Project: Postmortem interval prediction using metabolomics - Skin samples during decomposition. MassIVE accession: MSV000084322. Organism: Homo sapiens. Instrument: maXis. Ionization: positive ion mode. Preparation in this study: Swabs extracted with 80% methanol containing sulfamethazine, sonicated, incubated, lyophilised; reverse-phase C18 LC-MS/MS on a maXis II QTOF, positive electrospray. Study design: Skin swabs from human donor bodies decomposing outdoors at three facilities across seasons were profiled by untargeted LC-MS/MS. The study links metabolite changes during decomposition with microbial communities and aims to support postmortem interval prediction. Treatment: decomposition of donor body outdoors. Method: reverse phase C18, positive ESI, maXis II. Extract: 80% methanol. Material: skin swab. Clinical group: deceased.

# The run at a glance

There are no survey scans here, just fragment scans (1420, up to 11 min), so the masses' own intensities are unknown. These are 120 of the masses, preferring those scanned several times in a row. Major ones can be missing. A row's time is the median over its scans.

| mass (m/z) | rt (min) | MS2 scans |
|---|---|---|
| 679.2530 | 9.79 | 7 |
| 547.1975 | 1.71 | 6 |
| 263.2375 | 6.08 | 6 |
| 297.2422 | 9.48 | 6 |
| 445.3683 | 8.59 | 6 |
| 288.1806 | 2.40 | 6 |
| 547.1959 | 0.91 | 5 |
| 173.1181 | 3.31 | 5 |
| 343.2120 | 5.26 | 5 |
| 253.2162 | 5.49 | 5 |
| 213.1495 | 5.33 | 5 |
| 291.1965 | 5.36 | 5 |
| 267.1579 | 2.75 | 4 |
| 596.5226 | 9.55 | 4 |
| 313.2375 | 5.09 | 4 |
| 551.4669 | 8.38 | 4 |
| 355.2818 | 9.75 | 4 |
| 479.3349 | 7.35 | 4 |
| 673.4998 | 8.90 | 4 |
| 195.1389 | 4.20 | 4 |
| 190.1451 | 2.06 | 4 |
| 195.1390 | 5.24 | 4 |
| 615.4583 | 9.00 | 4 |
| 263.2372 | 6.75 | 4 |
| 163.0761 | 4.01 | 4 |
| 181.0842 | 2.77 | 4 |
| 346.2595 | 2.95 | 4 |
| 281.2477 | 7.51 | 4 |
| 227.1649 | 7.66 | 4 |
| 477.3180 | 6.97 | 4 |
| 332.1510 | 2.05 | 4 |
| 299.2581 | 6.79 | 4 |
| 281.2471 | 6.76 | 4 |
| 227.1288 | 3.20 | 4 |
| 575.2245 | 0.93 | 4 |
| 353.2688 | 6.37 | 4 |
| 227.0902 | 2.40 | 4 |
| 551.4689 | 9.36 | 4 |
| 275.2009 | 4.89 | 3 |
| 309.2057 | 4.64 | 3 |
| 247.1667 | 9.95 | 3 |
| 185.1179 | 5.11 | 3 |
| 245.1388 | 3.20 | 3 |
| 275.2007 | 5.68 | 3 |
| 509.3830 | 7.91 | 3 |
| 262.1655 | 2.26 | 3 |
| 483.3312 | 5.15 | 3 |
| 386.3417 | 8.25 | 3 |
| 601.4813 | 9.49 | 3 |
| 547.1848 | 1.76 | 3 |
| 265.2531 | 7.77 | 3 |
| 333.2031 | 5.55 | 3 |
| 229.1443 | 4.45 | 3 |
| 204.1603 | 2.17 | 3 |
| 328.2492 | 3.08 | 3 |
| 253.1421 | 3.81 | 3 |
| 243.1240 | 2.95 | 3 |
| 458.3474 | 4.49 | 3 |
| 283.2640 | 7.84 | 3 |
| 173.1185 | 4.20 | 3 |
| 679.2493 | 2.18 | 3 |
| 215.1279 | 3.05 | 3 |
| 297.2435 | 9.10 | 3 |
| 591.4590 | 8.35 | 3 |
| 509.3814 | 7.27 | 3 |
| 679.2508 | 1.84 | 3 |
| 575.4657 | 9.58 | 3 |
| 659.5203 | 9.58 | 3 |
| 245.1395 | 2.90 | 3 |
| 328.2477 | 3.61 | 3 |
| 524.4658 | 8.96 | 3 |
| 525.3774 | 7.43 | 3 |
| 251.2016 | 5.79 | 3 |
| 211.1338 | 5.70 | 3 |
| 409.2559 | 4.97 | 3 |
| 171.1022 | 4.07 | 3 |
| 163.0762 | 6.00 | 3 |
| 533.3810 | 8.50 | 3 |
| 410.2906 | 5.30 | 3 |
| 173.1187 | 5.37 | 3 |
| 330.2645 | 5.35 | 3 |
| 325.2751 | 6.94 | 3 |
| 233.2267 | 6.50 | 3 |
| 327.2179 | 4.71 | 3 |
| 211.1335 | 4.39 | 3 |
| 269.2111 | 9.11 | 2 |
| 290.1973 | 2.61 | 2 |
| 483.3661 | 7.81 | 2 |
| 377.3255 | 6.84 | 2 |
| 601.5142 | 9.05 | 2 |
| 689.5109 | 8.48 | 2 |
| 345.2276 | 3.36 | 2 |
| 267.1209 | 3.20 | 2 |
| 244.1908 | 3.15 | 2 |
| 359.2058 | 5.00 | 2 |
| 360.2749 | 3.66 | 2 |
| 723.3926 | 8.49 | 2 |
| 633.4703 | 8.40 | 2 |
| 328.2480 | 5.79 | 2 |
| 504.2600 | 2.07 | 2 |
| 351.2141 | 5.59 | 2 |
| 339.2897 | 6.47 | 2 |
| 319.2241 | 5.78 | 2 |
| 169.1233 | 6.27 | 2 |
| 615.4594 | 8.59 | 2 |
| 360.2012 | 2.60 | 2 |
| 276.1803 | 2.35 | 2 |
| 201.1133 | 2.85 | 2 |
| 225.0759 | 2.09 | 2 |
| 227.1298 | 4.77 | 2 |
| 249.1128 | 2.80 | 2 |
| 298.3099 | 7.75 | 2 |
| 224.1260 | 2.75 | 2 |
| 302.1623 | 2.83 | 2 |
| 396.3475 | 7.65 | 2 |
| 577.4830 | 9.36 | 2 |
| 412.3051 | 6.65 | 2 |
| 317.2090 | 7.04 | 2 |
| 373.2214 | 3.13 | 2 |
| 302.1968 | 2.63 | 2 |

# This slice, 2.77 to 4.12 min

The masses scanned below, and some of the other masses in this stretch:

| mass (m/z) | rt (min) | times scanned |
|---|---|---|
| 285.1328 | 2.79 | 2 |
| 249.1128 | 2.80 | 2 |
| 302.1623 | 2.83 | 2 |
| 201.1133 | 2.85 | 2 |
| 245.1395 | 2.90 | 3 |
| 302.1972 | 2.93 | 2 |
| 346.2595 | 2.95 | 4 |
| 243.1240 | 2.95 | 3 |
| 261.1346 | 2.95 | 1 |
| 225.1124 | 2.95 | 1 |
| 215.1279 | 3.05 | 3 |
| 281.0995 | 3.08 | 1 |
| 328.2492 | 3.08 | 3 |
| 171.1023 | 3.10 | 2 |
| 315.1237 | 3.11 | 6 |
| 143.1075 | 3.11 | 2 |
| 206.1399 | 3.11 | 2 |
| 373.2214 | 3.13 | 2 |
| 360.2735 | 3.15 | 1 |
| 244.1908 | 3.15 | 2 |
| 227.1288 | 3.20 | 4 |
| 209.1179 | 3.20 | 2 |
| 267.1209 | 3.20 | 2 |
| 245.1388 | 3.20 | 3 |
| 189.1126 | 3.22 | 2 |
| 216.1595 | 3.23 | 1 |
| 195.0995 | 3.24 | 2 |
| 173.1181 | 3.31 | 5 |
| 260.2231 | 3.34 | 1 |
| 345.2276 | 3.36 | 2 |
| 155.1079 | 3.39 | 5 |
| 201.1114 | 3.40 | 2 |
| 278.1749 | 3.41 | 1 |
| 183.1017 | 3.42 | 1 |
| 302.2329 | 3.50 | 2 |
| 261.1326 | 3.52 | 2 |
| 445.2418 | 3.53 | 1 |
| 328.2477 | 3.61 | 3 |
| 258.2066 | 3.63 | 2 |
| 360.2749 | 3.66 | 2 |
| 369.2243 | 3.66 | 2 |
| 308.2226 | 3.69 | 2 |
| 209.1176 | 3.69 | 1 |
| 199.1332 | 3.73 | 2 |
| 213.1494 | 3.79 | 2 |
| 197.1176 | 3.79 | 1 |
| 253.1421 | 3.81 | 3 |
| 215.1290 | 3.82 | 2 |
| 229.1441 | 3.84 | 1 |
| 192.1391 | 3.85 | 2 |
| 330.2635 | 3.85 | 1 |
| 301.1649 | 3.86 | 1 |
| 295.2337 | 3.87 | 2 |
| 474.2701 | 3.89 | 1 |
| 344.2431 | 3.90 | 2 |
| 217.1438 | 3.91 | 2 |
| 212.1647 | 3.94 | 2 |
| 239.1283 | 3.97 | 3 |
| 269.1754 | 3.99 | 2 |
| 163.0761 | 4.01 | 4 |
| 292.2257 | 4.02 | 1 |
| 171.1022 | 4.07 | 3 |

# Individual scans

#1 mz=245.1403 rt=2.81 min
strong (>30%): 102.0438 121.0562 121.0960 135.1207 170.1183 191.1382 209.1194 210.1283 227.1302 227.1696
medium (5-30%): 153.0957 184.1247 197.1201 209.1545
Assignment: Tentative composition C12H21O5+. This scan alone may not settle the call. Some main peaks are unassigned, so the spectrum may be mixed.

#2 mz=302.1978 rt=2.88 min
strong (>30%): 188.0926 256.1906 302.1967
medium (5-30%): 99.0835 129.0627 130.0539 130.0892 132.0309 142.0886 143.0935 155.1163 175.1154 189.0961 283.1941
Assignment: C15H28NO5+; most likely C15H27NO5 as [M+H]+. No structure assigned. Estimated probability 0.87. Class: Carboxylic acids and derivatives. This scan alone may not settle the call.
Annotated peaks: 132.0309: C4H6NO4+ | 188.0926: C8H14NO4+ | 256.1906: C14H26NO3+ (CH2O2 lost) | 302.1967: C15H28NO5+ (precursor)

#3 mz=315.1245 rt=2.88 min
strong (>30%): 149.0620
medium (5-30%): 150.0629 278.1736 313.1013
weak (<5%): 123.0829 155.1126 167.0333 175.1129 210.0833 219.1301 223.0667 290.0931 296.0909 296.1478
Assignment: Tentative composition C18H19O5+. This scan alone may not settle the call. Some main peaks are unassigned, so the spectrum may be mixed.

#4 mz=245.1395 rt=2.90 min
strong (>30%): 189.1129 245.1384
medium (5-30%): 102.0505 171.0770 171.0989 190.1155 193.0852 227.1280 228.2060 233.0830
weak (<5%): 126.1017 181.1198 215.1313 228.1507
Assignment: Tentative composition C12H21O5+. This scan alone may not settle the call.

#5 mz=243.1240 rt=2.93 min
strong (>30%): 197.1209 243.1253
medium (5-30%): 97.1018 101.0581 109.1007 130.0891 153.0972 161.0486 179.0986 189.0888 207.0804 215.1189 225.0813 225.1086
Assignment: Tentative composition C12H19O5+. This scan alone may not settle the call.

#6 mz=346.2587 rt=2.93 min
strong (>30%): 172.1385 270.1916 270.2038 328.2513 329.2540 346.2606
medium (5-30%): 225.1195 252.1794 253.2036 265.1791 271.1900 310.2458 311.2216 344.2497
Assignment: Tentative composition C18H36NO5+. This scan alone may not settle the call.

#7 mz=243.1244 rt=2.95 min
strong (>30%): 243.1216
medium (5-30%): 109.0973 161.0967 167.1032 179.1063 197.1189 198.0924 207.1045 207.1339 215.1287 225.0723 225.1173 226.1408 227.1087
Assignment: Tentative composition C12H19O5+. This scan alone may not settle the call.

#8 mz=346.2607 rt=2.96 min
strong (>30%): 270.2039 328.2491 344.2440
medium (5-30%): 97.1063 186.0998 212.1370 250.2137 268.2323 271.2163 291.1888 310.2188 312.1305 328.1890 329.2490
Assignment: Losses from the precursor: H2O to 328.2491. Candidate ion formulas, none certain: C18H36NO5+, score 0.60. If right, neutral C18H35NO5, [M+H]+. If C18H36NO5+: assigned product ions: 328.2491 C18H34NO4+, 270.2039 C15H28NO3+. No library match.

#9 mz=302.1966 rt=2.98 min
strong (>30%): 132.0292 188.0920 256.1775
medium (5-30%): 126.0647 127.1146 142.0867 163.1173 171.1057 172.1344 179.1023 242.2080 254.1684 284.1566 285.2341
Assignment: The ion is C15H28NO5+. This scan alone may not settle the call.

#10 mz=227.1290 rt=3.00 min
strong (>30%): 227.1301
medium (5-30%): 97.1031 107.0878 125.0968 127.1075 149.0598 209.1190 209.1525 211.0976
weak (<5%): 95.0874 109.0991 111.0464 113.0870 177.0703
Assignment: Tentative composition C12H19O4+. This scan alone may not settle the call.

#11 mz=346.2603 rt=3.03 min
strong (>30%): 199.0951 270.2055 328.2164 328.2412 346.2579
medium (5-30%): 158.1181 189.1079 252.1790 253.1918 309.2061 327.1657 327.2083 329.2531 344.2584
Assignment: Tentative composition C18H36NO5+. The call may need more than this one scan. Some main peaks are unassigned, so the spectrum may be mixed.

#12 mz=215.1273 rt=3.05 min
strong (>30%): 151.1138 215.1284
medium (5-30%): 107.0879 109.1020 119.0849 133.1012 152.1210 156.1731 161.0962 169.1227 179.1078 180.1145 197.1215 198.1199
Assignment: Tentative composition C11H19O4+.

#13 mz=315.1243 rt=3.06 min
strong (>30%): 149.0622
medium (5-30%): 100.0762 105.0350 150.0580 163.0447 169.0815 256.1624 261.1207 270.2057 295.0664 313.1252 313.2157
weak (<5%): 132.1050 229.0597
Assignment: The ion is C18H19O5+. This scan alone may not settle the call. Some main peaks are unassigned, so the spectrum may be mixed.

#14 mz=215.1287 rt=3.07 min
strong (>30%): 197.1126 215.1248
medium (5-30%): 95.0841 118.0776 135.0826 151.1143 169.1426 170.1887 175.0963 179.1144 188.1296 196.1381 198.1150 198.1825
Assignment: Losses from the precursor: CH2O2 + H2O to 151.1143. No formula scored well. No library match.

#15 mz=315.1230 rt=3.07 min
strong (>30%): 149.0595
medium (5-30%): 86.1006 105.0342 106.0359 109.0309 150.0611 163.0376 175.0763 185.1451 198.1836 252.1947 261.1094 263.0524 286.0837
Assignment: Tentative composition C18H19O5+. Estimated probability 0.56.
Candidates for C18H18O5 [M+H]+, with the chance of each: Diethylene glycol dibenzoate, O=C(OCCOCCOC(=O)c1ccccc1)c1ccccc1: 43% | none of these: 57%
Annotated peaks: 105.0342: C7H5O+ | 149.0595: C9H9O2+ | 163.0376: C9H7O3+ | 175.0763: C11H11O2+ | 261.1094: C15H17O4+ (C3H2O lost)

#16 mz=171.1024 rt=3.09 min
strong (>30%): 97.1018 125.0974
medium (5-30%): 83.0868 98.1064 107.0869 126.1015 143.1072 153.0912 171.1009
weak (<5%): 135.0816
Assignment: The ion is C9H15O3+. Estimated probability 0.98.
Annotated peaks: 83.0868: C6H11+ (C3H4O3 lost) | 97.1018: C7H13+ (C2H2O3 lost) | 107.0869: C8H11+ (CH2O2 + H2O lost) | 125.0974: C8H13O+ (CH2O2 lost) | 135.0816: C9H11O+ (2 H2O lost) | 143.1072: C8H15O2+ (CO lost) | 153.0912: C9H13O2+ (H2O lost) | 171.1009: C9H15O3+ (precursor)

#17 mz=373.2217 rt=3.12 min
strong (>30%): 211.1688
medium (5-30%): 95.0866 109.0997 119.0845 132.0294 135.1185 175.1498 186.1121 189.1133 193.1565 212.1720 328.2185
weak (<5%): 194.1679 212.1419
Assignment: [M+H]+ of C19H32O7; a weak lead is CC1=C(CCC(C)OC2OC(CO)C(O)C(O)C2O)C(C)(C)CC(=O)C1 or something close to it. Estimated probability 0.53. Class: Fatty Acyls.
Annotated peaks: 95.0866: C7H11+ | 109.0997: C8H13+ | 119.0845: C9H11+ | 135.1185: C10H15+ | 175.1498: C13H19+ | 189.1133: C9H17O4+ | 211.1688: C13H23O2+

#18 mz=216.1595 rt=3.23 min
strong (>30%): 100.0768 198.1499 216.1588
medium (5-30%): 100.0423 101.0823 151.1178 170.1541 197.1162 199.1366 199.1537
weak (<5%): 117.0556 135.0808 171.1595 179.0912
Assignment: C11H22NO3+; most likely C11H21NO3 as [M+H]+. No structure assigned. Estimated probability 0.91.
Annotated peaks: 100.0768: C5H10NO+ | 170.1541: C10H20NO+ (CH2O2 lost) | 198.1499: C11H20NO2+ (H2O lost) | 216.1588: C11H22NO3+ (precursor)

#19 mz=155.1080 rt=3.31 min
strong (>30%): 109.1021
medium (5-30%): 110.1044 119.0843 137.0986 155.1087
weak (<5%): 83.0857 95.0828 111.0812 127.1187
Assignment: C9H15O2+; most likely C9H14O2 as [M+H]+. No structure assigned. Estimated probability 0.95.
Candidates for C9H14O2 [M+H]+, with the chance of each: 2-nonen-4-olide, CCCCCC1C=CC(=O)O1: 43% | 2-butan-2-yl-2,3-dihydropyran-6-one, CCC(C)C1CC=CC(=O)O1: 5% | 2-butyl-3-methyl-2H-furan-5-one, CCCCC1OC(=O)C=C1C: 3% | none of these: 49%
Annotated peaks: 109.1021: C8H13+ (CH2O2 lost) | 119.0843: C9H11+ (2 H2O lost)

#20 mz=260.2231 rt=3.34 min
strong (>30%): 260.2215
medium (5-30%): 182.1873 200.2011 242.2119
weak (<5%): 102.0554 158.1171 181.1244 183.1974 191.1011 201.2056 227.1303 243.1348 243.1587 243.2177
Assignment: C14H30NO3+; most likely C14H29NO3 as [M+H]+. No structure assigned. Estimated probability 0.97.
Annotated peaks: 102.0554: C4H8NO2+ | 158.1171: C8H16NO2+ | 200.2011: C12H26NO+ (C2H4O2 lost) | 242.2119: C14H28NO2+ (H2O lost) | 260.2215: C14H30NO3+ (precursor)

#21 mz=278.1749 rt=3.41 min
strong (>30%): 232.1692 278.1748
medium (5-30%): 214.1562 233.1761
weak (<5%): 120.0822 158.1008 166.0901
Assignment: C16H24NO3+; most likely C16H23NO3 as [M+H]+. No structure assigned. Estimated probability 0.95. Class: Carboxylic acids and derivatives.
Candidates for C16H23NO3 [M+H]+, with the chance of each: CCCCCC(=O)CNC(Cc1ccccc1)C(=O)O (in silico): 18% | none of these: 82%
Annotated peaks: 232.1692: C15H22NO+ (CH2O2 lost) | 278.1748: C16H24NO3+ (precursor)

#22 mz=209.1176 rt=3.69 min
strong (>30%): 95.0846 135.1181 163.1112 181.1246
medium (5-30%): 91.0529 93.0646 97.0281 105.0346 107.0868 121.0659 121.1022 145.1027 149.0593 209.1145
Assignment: The ion is C12H17O3+. Estimated probability 0.98.
Annotated peaks: 91.0529: C7H7+ | 95.0846: C7H11+ | 97.0281: C5H5O2+ | 105.0346: C7H5O+ | 107.0868: C8H11+ | 121.0659: C8H9O+ (C4H8O2 lost) | 121.1022: C9H13+ (C3H4O3 lost) | 135.1181: C10H15+ (C2H2O3 lost) | 145.1027: C11H13+ (CH2O2 + H2O lost) | 149.0593: C9H9O2+ (C3H8O lost) | 163.1112: C11H15O+ (CH2O2 lost)

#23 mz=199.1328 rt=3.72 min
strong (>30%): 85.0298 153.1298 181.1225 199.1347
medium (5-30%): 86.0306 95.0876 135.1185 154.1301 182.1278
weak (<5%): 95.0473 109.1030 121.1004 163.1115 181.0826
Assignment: C11H19O3+; most likely C11H18O3 as [M+H]+. No structure assigned. Estimated probability 0.92.
Candidates for C11H18O3 [M+H]+, with the chance of each: 4-(4-methylcyclohexyl)-4-oxobutanoic acid, CC1CCC(C(=O)CCC(=O)O)CC1: 14% | 2-hexyl-6-methyl-1,3-dioxin-4-one, CCCCCCC1OC(=O)C=C(C)O1: 7% | CCCCCC(=O)CC1CCC(=O)O1 (in silico): 3% | none of these: 76%
Annotated peaks: 85.0298: C4H5O2+ | 109.1030: C8H13+ (C3H6O3 lost) | 121.1004: C9H13+ (C2H6O3 lost) | 135.1185: C10H15+ (CH2O2 + H2O lost) | 181.1225: C11H17O2+ (H2O lost) | 199.1347: C11H19O3+ (precursor)

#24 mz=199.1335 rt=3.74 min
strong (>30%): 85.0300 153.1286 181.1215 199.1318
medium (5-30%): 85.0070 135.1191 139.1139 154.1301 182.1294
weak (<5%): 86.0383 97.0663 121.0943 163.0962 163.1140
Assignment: C11H19O3+; most likely C11H18O3 as [M+H]+. No structure assigned. Estimated probability 0.91.
Candidates for C11H18O3 [M+H]+, with the chance of each: 4-(4-methylcyclohexyl)-4-oxobutanoic acid, CC1CCC(C(=O)CCC(=O)O)CC1: 13% | 2-hexyl-6-methyl-1,3-dioxin-4-one, CCCCCCC1OC(=O)C=C(C)O1: 7% | CCCCCC(=O)CC1CCC(=O)O1 (in silico): 3% | none of these: 77%
Annotated peaks: 85.0300: C4H5O2+ | 97.0663: C6H9O+ | 153.1286: C10H17O+ (CH2O2 lost) | 181.1215: C11H17O2+ (H2O lost) | 199.1318: C11H19O3+ (precursor)

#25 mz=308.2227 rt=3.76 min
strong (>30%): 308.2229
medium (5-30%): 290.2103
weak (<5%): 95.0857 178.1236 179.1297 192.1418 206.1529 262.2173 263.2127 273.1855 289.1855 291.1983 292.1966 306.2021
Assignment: Tentative composition C18H30NO3+. Estimated probability 0.72.
Annotated peaks: 95.0857: C7H11+ | 178.1236: C11H16NO+ | 206.1529: C13H20NO+ | 262.2173: C17H28NO+ (CH2O2 lost) | 273.1855: C18H25O2+ (H2O + NH3 lost) | 290.2103: C18H28NO2+ (H2O lost) | 291.1983: C18H27O3+ (NH3 lost) | 308.2229: C18H30NO3+ (precursor)

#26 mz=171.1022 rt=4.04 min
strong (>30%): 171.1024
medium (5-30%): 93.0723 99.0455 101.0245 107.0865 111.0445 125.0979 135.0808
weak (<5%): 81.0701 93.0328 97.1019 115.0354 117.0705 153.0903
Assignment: The ion is C9H15O3+. Estimated probability 1.00.
Annotated peaks: 81.0701: C6H9+ (C3H6O3 lost) | 93.0328: C6H5O+ | 97.1019: C7H13+ (C2H2O3 lost) | 99.0455: C5H7O2+ (C4H8O lost) | 101.0245: C4H5O3+ (C5H10 lost) | 107.0865: C8H11+ (CH2O2 + H2O lost) | 111.0445: C6H7O2+ (C3H8O lost) | 117.0705: C9H9+ (3 H2O lost) | 125.0979: C8H13O+ (CH2O2 lost) | 135.0808: C9H11O+ (2 H2O lost) | 153.0903: C9H13O2+ (H2O lost) | 171.1024: C9H15O3+ (precursor)

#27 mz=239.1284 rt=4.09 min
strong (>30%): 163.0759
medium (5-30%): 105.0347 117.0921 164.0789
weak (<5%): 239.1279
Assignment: C13H19O4+; most likely C13H18O4 as [M+H]+. No structure assigned. Estimated probability 1.00. Class: Benzene and substituted derivatives.
Annotated peaks: 105.0347: C7H5O+ | 117.0921: C6H13O2+ | 163.0759: C10H11O2+ (C3H8O2 lost) | 239.1279: C13H19O4+ (precursor)

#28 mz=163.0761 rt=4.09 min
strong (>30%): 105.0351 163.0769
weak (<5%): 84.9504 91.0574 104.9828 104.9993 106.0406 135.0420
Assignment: The ion is C10H11O2+. Possibly formed in the source. Estimated probability 1.00.
Annotated peaks: 105.0351: C7H5O+ (C3H6O lost) | 163.0769: C10H11O2+ (precursor)

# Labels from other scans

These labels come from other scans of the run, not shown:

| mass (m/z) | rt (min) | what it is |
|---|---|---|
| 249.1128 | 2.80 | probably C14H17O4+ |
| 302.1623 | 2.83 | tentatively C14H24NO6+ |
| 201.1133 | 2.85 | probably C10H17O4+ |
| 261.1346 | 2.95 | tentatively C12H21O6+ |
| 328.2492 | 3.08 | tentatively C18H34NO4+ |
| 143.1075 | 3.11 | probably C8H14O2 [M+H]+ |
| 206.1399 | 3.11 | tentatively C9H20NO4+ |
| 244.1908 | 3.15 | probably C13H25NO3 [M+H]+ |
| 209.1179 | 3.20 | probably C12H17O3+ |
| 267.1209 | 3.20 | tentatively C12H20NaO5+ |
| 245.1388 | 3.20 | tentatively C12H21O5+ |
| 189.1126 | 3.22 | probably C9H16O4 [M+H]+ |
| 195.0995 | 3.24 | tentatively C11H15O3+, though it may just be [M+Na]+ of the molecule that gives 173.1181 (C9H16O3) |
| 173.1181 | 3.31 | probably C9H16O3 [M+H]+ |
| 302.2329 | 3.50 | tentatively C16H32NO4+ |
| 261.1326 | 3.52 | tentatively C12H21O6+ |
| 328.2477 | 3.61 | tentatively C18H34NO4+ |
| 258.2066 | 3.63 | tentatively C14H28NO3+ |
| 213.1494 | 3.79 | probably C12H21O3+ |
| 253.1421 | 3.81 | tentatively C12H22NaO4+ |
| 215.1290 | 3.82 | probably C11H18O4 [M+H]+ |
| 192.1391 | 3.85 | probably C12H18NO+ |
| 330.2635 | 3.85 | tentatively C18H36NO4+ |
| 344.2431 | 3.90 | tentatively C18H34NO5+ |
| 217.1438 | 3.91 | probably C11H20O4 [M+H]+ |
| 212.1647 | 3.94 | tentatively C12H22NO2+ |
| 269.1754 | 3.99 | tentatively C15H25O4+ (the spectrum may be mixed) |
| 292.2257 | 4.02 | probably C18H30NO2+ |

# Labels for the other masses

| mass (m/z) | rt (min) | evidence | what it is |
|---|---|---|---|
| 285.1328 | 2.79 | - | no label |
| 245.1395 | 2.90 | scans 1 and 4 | tentatively C12H21O5+ (the spectrum may be mixed) |
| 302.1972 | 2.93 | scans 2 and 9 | probably C15H27NO5 [M+H]+ |
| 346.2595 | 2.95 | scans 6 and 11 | tentatively C18H36NO5+ |
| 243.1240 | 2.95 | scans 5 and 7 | tentatively C12H19O5+ |
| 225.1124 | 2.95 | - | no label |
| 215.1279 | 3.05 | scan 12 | tentatively C11H19O4+ |
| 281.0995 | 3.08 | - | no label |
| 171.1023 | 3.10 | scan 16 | C9H15O3+ |
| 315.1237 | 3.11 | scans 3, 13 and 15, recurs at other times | tentatively C18H19O5+ (the spectrum may be mixed) (perhaps background, or a peak's tail) |
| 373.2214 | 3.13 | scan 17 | tentatively CC1=C(CCC(C)OC2OC(CO)C(O)C(O)C2O)C(C)(C)CC(=O)C1 or an isomer, C19H32O7 [M+H]+ |
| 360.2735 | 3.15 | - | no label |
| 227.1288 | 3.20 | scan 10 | tentatively C12H19O4+ |
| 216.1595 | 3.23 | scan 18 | probably C11H21NO3 [M+H]+ |
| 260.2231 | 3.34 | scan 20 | probably C14H29NO3 [M+H]+ |
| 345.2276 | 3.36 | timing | probably [2M+H]+ of the molecule that gives 173.1181 (C9H16O3) |
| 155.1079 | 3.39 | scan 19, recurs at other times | probably C9H14O2 [M+H]+ (perhaps background, or a peak's tail) |
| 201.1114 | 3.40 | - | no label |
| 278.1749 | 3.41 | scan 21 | probably C16H23NO3 [M+H]+ |
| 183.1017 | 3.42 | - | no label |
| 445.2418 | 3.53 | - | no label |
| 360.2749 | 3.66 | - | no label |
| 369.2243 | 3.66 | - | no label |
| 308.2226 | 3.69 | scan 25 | tentatively C18H30NO3+ |
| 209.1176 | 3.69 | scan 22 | C12H17O3+ |
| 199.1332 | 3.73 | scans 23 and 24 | probably C11H18O3 [M+H]+ |
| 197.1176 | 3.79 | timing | probably [M+H-H2O]+ of the molecule that gives 215.1290 (C11H18O4) |
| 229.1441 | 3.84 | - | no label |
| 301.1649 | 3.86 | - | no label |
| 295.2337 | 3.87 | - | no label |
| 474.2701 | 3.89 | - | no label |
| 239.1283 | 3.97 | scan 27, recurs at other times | probably C13H18O4 [M+H]+ (perhaps background, or a peak's tail) |
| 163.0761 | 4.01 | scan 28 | C10H11O2+ |
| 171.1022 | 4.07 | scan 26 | C9H15O3+ |

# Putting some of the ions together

- At 3.31 min, 2 masses probably come from one molecule, C9H16O3: 173.1181 [M+H]+ and 345.2276 [2M+H]+.
- At 3.82 min, 2 masses probably come from one molecule, C11H18O4: 215.1290 [M+H]+ and 197.1176 [M+H-H2O]+.